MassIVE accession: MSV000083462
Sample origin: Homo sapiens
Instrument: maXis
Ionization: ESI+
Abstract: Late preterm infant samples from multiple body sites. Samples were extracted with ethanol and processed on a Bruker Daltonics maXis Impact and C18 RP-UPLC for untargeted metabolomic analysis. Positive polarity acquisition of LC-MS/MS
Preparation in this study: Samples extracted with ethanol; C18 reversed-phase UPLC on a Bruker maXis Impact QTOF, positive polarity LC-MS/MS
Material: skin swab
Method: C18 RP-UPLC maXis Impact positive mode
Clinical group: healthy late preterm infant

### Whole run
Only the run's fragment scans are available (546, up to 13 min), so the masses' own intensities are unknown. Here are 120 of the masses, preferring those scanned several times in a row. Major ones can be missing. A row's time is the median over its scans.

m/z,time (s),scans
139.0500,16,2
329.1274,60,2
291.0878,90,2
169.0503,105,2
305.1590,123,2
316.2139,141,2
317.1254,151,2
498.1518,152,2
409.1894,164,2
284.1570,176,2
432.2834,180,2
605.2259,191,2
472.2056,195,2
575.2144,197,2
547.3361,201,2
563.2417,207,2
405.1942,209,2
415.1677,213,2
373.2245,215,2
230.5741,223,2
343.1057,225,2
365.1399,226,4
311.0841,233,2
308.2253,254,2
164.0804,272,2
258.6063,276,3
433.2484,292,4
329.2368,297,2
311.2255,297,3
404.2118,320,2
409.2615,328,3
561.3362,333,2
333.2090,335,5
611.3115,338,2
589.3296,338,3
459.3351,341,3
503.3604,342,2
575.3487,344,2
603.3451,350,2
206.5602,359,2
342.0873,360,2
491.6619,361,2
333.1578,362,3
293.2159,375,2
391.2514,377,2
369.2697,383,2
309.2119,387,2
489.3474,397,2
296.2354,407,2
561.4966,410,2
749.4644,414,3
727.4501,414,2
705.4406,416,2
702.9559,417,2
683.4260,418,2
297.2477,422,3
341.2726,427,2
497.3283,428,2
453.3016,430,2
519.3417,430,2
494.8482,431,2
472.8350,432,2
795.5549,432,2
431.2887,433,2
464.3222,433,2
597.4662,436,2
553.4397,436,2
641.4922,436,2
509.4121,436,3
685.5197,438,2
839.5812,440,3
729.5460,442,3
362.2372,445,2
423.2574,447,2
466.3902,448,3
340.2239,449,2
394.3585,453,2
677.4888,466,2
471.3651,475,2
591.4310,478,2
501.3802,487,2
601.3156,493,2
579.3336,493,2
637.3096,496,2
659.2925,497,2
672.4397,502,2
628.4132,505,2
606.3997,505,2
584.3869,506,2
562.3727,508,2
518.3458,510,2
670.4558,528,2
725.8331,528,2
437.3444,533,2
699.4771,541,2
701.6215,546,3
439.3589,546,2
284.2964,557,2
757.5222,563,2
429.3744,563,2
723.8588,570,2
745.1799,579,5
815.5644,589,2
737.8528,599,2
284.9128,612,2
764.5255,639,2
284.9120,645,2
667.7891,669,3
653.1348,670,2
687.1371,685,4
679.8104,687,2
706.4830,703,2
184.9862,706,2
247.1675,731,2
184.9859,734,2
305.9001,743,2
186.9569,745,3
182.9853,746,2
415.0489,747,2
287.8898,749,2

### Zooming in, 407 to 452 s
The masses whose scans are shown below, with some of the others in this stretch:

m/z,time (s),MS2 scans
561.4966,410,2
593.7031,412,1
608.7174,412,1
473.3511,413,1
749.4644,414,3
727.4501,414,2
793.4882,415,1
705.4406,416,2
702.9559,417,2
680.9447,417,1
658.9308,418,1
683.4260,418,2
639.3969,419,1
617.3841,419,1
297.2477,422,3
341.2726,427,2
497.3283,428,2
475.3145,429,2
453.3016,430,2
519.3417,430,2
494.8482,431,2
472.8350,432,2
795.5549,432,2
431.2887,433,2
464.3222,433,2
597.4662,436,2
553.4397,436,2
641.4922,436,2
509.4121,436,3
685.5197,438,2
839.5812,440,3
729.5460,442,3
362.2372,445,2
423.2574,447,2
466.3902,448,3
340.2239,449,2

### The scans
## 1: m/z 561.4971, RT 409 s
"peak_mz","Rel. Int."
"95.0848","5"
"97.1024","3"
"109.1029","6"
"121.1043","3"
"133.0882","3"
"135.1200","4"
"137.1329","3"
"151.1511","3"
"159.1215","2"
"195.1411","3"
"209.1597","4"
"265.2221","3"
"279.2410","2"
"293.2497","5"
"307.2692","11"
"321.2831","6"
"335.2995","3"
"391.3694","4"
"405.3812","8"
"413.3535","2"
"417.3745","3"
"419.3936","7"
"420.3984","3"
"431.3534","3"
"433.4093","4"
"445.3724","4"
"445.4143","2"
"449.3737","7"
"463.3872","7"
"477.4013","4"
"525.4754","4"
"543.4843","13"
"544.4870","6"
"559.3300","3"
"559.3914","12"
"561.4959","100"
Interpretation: Mass differences fit H2O to 543.4843, 2 H2O to 525.4754. Low-mass fragments fit 109.1029 C8H13+, 97.1024 C7H13+. Formula: undetermined. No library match.

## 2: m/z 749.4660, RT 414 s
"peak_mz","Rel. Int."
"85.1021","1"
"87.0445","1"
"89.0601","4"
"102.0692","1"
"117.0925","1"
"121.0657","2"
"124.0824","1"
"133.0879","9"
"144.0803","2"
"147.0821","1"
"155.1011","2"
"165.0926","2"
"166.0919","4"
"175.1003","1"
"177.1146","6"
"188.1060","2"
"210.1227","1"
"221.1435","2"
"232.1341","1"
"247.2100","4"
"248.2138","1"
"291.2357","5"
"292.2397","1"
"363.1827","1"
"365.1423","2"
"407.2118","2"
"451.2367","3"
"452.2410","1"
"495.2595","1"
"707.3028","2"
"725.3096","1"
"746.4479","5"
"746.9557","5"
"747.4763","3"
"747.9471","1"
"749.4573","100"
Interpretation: Low-mass fragments fit 89.0601 C4H9O2+, 87.0445 C4H7O2+, 85.1021 C6H13+. Formula: undetermined. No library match.

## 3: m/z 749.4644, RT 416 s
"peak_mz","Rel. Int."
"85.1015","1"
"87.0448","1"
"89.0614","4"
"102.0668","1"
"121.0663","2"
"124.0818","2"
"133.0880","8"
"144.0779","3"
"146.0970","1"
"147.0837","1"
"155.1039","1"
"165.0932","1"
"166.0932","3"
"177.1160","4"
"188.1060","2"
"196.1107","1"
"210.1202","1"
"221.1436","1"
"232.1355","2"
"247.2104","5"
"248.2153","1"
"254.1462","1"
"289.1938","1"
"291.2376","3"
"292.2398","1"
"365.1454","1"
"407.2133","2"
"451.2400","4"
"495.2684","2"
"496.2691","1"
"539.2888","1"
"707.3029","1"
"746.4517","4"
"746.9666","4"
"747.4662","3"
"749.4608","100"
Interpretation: Low-mass fragments fit 89.0614 C4H9O2+, 87.0448 C4H7O2+, 85.1015 C6H13+. Formula: undetermined. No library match.

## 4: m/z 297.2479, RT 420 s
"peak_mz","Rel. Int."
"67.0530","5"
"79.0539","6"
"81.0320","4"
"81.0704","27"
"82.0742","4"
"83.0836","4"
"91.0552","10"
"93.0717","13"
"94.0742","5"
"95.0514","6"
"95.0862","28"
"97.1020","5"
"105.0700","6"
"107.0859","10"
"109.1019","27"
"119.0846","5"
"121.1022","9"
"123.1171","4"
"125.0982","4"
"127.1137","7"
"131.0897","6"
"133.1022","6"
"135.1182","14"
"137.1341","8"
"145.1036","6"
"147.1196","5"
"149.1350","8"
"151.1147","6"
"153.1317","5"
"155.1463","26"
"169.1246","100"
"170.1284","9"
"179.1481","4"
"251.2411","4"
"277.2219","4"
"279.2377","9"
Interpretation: Low-mass fragments fit 169.1246 C10H17O2+, 127.1137 C8H15O+, 95.0862 C7H11+, 93.0717 C7H9+. Formula: undetermined. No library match.

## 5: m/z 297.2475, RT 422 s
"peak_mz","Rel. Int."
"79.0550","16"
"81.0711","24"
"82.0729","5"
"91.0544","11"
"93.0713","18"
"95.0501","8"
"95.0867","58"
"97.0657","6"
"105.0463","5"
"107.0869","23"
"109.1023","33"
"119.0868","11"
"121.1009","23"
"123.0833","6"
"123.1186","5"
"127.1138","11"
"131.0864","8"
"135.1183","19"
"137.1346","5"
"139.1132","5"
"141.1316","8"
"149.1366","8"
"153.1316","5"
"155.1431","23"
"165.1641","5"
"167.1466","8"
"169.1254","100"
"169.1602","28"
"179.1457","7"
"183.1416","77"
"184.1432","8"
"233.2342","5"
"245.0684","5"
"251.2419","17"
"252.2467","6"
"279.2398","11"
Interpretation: Mass differences fit CH2O2 to 251.2419. Low-mass fragments fit 137.1346 C10H17+, 127.1138 C8H15O+, 123.1186 C9H15+, 95.0867 C7H11+, 93.0713 C7H9+, 81.0711 C6H9+, 79.0550 C6H7+. Formula: undetermined. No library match.

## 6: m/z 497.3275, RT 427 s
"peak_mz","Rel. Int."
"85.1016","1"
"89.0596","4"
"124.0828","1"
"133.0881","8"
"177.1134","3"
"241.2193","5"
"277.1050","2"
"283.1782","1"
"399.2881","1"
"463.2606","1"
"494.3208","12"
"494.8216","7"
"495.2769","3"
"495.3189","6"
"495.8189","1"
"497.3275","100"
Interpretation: Low-mass fragments fit 89.0596 C4H9O2+, 85.1016 C6H13+. Formula: undetermined. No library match.

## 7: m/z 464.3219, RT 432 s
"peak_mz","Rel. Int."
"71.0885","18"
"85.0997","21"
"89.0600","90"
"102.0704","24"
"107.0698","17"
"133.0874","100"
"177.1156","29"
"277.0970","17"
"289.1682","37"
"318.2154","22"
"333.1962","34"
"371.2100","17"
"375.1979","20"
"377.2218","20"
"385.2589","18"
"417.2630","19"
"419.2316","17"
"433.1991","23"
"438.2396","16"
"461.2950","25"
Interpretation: Low-mass fragments fit 107.0698 C4H11O3+, 89.0600 C4H9O2+, 85.0997 C6H13+. Formula: undetermined. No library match.

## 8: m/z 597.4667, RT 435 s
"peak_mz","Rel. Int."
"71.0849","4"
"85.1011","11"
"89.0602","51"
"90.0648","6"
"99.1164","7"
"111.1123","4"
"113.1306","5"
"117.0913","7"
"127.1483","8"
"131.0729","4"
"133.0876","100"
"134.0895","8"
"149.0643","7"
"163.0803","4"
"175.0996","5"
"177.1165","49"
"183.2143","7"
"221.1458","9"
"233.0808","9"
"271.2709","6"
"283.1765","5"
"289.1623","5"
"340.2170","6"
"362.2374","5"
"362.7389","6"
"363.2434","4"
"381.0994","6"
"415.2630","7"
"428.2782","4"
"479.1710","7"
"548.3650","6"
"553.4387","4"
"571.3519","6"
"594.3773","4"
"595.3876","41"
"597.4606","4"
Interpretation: Low-mass fragments fit 127.1483 C9H19+, 99.1164 C7H15+, 89.0602 C4H9O2+, 85.1011 C6H13+. Formula: undetermined. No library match.

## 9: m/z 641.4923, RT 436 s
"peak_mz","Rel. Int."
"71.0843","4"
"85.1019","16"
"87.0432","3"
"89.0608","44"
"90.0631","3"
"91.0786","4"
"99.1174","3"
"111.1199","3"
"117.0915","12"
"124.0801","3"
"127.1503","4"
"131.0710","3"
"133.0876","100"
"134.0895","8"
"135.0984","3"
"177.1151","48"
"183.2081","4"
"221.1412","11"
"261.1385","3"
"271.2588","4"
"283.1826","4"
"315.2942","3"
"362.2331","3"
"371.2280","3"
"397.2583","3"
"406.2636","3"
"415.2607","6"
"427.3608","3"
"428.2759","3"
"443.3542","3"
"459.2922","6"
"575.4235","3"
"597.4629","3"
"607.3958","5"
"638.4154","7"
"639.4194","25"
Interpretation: Tentative composition C33H69O11+. This scan alone may not settle the call.
Fragment ions:
  71.0843 = C5H11+
  85.1019 = C6H13+
  89.0608 = C4H9O2+
  117.0915 = C6H13O2+
  133.0876 = C6H13O3+
  221.1412 = C10H21O5+
Structure candidates for C33H68O11 [M+H]+, most likely first:
  C13-Alcohol-10-ethoxylate, CCCCCCCCCCCCCOCCOCCOCCOCCOCCOCCOCCOCCOCCOCCO: 0.21
  other: 0.79

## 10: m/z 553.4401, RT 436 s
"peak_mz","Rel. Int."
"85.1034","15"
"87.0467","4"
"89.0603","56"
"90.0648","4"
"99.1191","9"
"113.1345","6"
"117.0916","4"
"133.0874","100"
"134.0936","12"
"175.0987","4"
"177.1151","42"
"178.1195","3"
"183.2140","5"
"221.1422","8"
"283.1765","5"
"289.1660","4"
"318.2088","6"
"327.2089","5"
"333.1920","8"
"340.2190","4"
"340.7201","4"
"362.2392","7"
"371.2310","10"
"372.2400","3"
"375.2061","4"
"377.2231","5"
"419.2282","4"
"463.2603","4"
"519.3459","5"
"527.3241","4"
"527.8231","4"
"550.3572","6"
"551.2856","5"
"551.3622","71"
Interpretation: Tentative composition C28H61N2O8+. Another ion of the same compound would help confirm this.
Fragment ions:
  113.1345 = C8H17+
  117.0916 = C6H13O2+
  283.1765 = C12H27O7+
  289.1660 = C14H25O6+

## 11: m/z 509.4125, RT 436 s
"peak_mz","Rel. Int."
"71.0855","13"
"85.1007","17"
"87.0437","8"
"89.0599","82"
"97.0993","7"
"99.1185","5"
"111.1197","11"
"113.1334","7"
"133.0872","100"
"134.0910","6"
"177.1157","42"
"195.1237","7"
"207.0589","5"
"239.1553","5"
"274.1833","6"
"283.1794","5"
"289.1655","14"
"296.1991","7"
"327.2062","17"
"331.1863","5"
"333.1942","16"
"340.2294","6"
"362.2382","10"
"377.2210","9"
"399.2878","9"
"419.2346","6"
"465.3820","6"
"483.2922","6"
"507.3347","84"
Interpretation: Low-mass fragments fit 113.1334 C8H17+, 89.0599 C4H9O2+, 87.0437 C4H7O2+, 85.1007 C6H13+, 71.0855 C5H11+. Formula: undetermined. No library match.

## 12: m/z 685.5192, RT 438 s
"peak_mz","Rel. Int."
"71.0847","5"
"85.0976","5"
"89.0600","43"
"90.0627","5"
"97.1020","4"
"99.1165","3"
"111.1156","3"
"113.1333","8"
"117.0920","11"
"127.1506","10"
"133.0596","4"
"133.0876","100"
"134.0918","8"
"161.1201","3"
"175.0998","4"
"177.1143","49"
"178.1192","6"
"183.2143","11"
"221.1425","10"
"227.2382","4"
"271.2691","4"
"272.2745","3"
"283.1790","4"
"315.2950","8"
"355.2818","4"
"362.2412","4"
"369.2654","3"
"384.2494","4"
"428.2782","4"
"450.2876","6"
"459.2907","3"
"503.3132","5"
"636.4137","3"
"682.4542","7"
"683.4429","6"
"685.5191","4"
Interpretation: C35H73O12+; most likely C35H72O12 as [M+H]+. No structure assigned. Likely class: Organooxygen compounds.
Fragment ions:
  71.0847 = C5H11+
  89.0600 = C4H9O2+
  113.1333 = C8H17+
  117.0920 = C6H13O2+
  133.0876 = C6H13O3+
  177.1143 = C8H17O4+
  227.2382 = C15H31O+
  685.5191 = C35H73O12+ precursor
Structure candidates for C35H72O12 [M+H]+, most likely first:
  CCCCCCCCCCCCCOCCOCCOCCOCCOCCOCCOCCOCCOCCOCCOCCO: 0.42
  CC(C)CCCCCCCCCCOCCOCCOCCOCCOCCOCCOCCOCCOCCOCCOCCO: 0.05
  other: 0.53

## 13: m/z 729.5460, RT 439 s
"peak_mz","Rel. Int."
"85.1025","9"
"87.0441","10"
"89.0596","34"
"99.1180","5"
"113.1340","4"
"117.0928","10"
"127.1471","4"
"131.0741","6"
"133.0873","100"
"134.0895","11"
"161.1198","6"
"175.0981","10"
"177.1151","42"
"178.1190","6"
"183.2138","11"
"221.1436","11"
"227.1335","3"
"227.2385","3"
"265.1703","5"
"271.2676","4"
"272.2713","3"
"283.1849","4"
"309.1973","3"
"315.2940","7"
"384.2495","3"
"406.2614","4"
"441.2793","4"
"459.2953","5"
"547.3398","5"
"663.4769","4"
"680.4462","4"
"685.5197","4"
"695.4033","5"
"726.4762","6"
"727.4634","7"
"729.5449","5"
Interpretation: Tentative composition C37H77O13+. Another ion of the same compound would help confirm this.
Fragment ions:
  85.1025 = C6H13+
  87.0441 = C4H7O2+
  89.0596 = C4H9O2+
  99.1180 = C7H15+
  113.1340 = C8H17+
  117.0928 = C6H13O2+
  133.0873 = C6H13O3+
  175.0981 = C8H15O4+
  547.3398 = C24H51O13+
  729.5449 = C37H77O13+ precursor

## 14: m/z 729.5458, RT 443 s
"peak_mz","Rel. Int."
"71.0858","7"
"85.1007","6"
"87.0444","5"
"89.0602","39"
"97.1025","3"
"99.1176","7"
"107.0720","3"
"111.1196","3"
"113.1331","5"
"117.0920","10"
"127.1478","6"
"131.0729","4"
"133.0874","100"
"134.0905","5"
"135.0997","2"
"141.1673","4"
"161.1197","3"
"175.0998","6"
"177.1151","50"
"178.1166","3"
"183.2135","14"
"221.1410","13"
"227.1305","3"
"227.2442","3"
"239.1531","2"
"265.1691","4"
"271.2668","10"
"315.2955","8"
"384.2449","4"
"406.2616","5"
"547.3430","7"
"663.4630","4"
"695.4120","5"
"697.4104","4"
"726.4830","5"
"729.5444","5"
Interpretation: Tentative composition C37H77O13+. Another ion of the same compound would help confirm this.
Fragment ions:
  71.0858 = C5H11+
  85.1007 = C6H13+
  87.0444 = C4H7O2+
  89.0602 = C4H9O2+
  99.1176 = C7H15+
  113.1331 = C8H17+
  117.0920 = C6H13O2+
  127.1478 = C9H19+
  133.0874 = C6H13O3+
  221.1410 = C10H21O5+
  271.2668 = C17H35O2+
  663.4630 = C35H67O11+
  729.5444 = C37H77O13+ precursor

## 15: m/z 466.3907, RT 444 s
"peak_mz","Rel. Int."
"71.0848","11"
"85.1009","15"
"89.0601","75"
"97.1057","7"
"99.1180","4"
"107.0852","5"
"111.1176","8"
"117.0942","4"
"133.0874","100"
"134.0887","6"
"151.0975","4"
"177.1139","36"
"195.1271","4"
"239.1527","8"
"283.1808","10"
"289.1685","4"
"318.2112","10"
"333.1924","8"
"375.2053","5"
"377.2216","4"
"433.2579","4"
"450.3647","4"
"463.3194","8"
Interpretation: Low-mass fragments fit 111.1176 C8H15+, 89.0601 C4H9O2+, 85.1009 C6H13+, 71.0848 C5H11+. Formula: undetermined. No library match.

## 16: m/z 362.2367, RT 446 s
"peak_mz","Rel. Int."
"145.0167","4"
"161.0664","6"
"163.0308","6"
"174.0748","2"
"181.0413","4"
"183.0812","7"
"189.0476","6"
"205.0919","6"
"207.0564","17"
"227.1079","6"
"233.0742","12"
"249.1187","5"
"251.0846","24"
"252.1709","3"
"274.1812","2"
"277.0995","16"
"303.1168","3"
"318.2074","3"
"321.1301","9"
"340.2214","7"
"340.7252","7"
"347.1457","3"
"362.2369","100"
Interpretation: Probably not a sample metabolite as such: calcium adduct ion, CaC17H39N2OCl+.

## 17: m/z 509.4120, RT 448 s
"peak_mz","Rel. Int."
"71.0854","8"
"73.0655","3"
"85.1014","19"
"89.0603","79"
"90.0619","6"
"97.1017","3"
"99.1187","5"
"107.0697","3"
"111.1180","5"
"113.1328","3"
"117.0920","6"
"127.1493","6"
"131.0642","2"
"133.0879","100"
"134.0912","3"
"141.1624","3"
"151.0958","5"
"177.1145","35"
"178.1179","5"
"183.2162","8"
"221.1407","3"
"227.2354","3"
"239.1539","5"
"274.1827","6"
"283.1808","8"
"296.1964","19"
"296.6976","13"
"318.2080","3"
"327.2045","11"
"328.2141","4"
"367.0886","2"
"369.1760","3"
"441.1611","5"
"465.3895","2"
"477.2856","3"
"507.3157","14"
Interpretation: C27H57O8+; most likely C27H56O8 as [M+H]+. No structure assigned. This scan alone may not settle the call.
Fragment ions:
  71.0854 = C5H11+
  85.1014 = C6H13+
  99.1187 = C7H15+
  111.1180 = C8H15+
  117.0920 = C6H13O2+
  127.1493 = C9H19+
  151.0958 = C6H15O4+
  327.2045 = C14H31O8+
Structure candidates for C27H56O8 [M+H]+, most likely first:
  CCCCCCCCCCCCCOCCOCCOCCOCCOCCOCCOCCO: 0.10
  CC(C)CCCCCCCCCCOCCOCCOCCOCCOCCOCCOCCO: 0.08
  other: 0.82

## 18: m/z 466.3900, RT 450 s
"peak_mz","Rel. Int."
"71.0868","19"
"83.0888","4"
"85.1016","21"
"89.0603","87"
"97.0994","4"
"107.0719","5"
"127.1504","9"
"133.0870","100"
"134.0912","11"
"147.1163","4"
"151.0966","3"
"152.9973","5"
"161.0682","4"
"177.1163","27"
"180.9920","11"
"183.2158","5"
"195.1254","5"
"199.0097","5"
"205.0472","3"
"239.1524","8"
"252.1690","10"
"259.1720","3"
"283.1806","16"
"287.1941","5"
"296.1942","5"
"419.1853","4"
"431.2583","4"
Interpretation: Low-mass fragments fit 89.0603 C4H9O2+, 85.1016 C6H13+, 71.0868 C5H11+. Formula: undetermined. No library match.

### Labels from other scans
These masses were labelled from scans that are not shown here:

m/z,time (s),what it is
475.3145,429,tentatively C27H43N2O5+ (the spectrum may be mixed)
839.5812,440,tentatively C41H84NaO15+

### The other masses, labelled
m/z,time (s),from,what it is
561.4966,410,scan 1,not assigned
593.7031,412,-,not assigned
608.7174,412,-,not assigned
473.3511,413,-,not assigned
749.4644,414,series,"likely a PEG-type polymer or detergent, one of a series with steps of C2H4O"
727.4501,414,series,"likely a PEG-type polymer or detergent, one of a series with steps of C2H4O"
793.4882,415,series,"likely a PEG-type polymer or detergent, one of a series with steps of C2H4O"
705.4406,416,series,"likely a PEG-type polymer or detergent, one of a series with steps of C2H4O"
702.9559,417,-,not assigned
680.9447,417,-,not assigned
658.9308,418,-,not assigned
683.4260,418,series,"likely a PEG-type polymer or detergent, one of a series with steps of C2H4O"
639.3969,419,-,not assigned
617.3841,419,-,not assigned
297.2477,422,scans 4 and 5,not assigned
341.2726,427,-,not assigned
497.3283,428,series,"likely a PEG-type polymer or detergent, one of a series with steps of C2H4O"
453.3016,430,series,"likely a PEG-type polymer or detergent, one of a series with steps of C2H4O"
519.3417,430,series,"likely a PEG-type polymer or detergent, one of a series with steps of C2H4O"
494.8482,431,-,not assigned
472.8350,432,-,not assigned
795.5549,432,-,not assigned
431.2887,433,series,"likely a PEG-type polymer or detergent, one of a series with steps of C2H4O"
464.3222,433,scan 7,not assigned
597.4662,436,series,"likely a PEG-type polymer or detergent, one of a series with steps of C2H4O"
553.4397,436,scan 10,tentatively C28H61N2O8+
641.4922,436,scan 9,"tentatively C33H69O11+, in a PEG-type series, so probably a contaminant"
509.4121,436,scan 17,"probably C27H56O8 [M+H]+, in a PEG-type series, so probably a contaminant"
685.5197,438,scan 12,"probably C35H72O12 [M+H]+, in a PEG-type series, so probably a contaminant"
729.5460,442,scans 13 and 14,"tentatively C37H77O13+, in a PEG-type series, so probably a contaminant"
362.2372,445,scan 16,probably a calcium adduct ion
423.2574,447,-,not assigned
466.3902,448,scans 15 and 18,not assigned
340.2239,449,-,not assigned